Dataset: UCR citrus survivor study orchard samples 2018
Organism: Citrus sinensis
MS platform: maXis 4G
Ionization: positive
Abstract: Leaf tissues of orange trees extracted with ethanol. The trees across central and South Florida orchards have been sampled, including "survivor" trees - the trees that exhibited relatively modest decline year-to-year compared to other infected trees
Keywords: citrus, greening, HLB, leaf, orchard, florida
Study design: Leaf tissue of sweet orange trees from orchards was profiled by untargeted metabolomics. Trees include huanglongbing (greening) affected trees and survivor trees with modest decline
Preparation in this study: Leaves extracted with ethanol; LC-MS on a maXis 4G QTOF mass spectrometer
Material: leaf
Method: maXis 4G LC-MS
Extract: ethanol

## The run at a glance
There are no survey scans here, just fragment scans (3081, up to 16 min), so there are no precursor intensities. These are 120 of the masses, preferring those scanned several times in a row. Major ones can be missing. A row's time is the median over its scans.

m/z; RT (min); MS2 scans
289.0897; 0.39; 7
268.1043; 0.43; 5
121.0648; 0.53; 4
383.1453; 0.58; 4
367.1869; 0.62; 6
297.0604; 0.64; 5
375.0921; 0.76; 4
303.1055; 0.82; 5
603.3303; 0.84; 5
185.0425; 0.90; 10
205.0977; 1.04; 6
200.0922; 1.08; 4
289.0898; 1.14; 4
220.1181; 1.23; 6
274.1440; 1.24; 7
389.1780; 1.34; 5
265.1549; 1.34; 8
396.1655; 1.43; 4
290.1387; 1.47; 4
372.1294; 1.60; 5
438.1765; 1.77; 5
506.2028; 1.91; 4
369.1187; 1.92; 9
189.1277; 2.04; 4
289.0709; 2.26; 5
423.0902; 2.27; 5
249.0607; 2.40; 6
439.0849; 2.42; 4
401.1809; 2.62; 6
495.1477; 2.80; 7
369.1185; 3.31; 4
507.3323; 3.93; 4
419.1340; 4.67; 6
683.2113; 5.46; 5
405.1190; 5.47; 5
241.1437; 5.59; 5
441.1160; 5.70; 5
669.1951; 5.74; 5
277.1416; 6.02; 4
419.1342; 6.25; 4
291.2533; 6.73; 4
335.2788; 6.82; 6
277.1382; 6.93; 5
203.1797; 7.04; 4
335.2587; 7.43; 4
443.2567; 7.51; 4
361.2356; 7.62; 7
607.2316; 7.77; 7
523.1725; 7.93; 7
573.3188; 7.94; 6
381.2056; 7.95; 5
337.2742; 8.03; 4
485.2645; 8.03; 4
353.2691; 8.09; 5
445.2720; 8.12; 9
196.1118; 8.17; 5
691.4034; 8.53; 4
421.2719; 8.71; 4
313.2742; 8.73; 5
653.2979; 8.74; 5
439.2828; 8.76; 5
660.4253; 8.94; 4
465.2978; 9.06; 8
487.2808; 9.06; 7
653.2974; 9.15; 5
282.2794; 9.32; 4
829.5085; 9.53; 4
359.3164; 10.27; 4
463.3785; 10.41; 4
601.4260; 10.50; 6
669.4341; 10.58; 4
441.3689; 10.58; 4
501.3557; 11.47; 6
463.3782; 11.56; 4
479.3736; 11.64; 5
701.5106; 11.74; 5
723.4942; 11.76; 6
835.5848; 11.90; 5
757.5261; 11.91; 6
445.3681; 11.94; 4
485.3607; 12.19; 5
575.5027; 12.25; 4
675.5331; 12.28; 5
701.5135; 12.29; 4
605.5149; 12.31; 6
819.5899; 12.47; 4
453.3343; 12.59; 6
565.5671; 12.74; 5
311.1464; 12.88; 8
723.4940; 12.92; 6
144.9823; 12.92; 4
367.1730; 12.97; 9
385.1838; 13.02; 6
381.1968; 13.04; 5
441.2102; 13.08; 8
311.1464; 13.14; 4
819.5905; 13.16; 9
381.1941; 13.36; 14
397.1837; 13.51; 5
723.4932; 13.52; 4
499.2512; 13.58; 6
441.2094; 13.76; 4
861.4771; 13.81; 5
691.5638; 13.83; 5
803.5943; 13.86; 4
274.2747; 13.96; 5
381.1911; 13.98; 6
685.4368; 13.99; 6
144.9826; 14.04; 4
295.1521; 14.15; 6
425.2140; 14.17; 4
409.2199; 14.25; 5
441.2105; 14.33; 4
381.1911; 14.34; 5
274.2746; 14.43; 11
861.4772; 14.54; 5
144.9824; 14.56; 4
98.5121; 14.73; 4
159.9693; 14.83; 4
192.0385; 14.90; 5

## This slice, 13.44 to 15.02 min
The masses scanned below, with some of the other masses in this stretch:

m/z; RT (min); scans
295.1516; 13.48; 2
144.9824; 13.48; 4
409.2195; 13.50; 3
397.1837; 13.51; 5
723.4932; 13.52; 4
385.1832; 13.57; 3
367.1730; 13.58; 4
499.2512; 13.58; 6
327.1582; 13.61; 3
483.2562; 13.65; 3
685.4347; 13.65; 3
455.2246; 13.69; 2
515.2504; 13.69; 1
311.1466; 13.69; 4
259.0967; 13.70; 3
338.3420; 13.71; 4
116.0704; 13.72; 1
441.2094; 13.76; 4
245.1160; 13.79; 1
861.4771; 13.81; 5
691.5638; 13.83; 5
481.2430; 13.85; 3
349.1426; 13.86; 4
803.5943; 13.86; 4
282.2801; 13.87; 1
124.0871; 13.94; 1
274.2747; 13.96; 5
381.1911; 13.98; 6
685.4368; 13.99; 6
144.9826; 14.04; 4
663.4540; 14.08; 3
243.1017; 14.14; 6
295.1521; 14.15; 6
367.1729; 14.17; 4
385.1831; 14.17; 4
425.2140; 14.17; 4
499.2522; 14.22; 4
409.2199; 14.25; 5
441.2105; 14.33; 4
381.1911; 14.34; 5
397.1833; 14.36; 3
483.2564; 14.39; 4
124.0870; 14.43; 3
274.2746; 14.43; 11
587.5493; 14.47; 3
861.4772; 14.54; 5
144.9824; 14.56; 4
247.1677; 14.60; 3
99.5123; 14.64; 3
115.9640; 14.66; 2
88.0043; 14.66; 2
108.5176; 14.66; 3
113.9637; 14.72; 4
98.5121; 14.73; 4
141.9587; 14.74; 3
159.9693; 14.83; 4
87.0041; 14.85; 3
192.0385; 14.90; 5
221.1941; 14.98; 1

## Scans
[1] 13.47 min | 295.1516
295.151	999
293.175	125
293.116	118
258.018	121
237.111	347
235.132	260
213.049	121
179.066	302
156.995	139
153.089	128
Ion formula probably C14H24NaO5+. A better scan would help confirm this.

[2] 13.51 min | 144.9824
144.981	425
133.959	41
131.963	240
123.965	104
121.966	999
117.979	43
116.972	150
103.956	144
Reads as inorganic or metal-containing ion. (p = 0.80)

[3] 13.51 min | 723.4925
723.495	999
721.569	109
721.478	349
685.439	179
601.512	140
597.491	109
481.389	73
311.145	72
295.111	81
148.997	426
Ion formula probably C39H73NaO8P+. A better scan would help confirm this.

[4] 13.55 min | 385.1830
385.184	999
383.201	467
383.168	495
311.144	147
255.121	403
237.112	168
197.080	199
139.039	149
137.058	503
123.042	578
Small ions: 139.039 C7H7O3+. No formula scored well. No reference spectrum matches.

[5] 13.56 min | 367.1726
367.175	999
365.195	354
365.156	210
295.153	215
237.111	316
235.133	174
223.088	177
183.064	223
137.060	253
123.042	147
Ion formula probably C17H28NaO7+. This spectrum alone may not be enough to confirm it.

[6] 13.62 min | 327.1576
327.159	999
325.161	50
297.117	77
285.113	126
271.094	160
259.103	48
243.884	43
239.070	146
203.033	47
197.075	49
Precursor loses C4H8 to 271.094. No formula scored well. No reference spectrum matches.

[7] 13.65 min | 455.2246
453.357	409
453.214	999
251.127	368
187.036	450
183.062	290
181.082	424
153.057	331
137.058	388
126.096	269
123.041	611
No formula scored well. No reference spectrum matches.

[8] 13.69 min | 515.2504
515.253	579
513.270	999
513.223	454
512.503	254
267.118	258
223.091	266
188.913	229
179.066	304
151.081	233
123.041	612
No formula scored well. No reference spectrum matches.

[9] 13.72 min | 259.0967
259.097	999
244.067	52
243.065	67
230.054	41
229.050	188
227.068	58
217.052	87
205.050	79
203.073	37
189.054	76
Composition C15H15O4+; not identified further. A better scan would help confirm this. (p = 0.98).
Candidates for C15H14O4 [M+H]+, with the chance of each:
- 13% Alloxanthoxyletin, COc1cc2oc(=O)ccc2c2c1C=CC(C)(C)O2
- 9% Xanthoxyletin, COc1c2c(cc3oc(=O)ccc13)OC(C)(C)C=C2
- 8% 5-Methoxyseselin, COc1cc2c(c3oc(=O)ccc13)C=CC(C)(C)O2
- 7% 4-methoxy-8,8-dimethylpyrano[2,3-f]chromen-2-one, COc1cc(=O)oc2c3c(ccc12)OC(C)(C)C=C3
- 5% 5-methoxy-2,2-dimethylpyrano[3,2-h]chromen-9-one, COc1cc2ccc(=O)oc2c2c1C=CC(C)(C)O2
- 58% none of these
Fragment ions:
- 189.054: C11H9O3+ (loss of C4H6O)
- 205.050: C11H9O4+ (loss of C4H6)
- 229.050: C13H9O4+ (loss of C2H6)
- 243.065: C14H11O4+ (loss of CH4)
- 259.097: C15H15O4+ (precursor)

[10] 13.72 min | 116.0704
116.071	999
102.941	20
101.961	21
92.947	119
Composition C5H10NO2+; not identified further.

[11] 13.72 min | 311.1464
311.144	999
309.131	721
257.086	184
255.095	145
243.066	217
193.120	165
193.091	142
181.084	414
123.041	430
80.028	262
No formula scored well. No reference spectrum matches.

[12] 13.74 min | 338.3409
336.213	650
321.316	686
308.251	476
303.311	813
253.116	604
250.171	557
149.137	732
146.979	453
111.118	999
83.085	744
Small ions: 83.085 C6H11+. No formula scored well. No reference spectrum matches.

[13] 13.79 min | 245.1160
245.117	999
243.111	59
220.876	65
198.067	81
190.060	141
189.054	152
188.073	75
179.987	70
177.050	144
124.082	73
Precursor loses C4H8 to 189.054. No formula scored well. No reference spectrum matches.

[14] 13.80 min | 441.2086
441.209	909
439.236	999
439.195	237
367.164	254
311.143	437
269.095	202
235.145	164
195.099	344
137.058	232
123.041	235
No formula scored well. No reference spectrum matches.

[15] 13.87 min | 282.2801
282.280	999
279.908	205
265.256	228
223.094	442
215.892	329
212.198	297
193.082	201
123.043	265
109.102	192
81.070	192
Ion formula probably C18H36NO+. A better scan would help confirm this.

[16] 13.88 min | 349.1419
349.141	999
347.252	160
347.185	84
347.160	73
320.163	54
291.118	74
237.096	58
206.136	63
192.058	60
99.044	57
Composition C20H22NaO4+; not identified further. This ion alone may not settle the call.

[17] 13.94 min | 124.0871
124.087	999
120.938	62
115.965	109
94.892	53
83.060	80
Ion formula probably C6H10N3+.

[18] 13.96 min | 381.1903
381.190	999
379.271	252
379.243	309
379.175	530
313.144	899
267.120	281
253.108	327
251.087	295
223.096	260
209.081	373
Ion formula probably C20H29O7+. A better scan would help confirm this.

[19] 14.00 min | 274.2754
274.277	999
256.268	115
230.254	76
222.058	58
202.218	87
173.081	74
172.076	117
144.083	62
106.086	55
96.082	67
Small ions: 106.086 C4H12NO2+. No formula scored well. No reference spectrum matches.

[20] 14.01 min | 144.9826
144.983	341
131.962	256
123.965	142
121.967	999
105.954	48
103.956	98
Reads as inorganic or metal-containing ion. (p = 0.80)

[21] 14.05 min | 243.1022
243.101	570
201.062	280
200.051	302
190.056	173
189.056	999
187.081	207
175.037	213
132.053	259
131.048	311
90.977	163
Composition C15H15O3+; not identified further. A better scan would help confirm this.

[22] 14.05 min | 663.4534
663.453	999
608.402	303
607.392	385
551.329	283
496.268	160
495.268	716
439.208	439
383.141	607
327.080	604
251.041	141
Composition C42H64O4P+; not identified further.

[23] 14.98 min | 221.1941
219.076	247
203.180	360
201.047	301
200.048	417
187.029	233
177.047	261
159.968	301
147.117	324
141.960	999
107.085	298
No formula scored well. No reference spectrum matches.

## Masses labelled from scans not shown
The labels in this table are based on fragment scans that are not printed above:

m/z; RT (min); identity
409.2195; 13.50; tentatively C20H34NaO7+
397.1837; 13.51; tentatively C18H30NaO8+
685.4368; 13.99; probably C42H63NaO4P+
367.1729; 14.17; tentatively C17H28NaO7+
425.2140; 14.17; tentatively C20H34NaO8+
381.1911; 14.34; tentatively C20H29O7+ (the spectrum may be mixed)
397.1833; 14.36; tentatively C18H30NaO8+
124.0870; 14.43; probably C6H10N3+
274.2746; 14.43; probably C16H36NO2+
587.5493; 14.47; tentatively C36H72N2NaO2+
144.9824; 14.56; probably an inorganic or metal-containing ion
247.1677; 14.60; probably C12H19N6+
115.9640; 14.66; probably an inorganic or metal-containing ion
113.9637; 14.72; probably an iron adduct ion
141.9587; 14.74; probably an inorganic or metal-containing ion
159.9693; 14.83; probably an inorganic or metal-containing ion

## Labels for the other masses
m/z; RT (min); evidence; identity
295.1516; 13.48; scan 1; tentatively C14H24NaO5+
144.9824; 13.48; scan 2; probably an inorganic or metal-containing ion
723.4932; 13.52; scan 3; tentatively C39H73NaO8P+
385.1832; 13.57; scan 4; no label
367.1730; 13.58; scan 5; tentatively C17H28NaO7+
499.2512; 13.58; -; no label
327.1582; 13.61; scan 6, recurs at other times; no label (perhaps background, or a peak's tail)
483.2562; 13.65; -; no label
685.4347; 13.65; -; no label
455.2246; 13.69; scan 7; no label
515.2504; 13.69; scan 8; no label
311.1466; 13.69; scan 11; no label
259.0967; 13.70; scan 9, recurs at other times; probably C15H15O4+ (perhaps background, or a peak's tail)
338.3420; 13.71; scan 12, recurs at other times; no label (perhaps background, or a peak's tail)
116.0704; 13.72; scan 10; probably C5H10NO2+
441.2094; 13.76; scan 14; no label
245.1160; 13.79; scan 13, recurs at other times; no label (perhaps background, or a peak's tail)
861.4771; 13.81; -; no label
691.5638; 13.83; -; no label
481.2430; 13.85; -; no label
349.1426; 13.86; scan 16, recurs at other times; probably C20H22NaO4+ (perhaps background, or a peak's tail)
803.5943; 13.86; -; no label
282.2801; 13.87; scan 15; tentatively C18H36NO+
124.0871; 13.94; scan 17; tentatively C6H10N3+
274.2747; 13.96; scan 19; no label
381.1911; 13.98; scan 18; tentatively C20H29O7+
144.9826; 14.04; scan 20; probably an inorganic or metal-containing ion
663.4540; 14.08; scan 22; probably C42H64O4P+
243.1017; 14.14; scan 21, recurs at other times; probably C15H15O3+ (perhaps background, or a peak's tail)
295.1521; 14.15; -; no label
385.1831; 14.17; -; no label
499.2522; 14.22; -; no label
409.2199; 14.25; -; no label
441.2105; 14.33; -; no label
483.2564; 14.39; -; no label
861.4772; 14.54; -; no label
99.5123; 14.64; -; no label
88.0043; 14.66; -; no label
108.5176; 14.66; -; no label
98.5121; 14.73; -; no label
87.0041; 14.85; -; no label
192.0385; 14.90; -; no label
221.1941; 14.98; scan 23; no label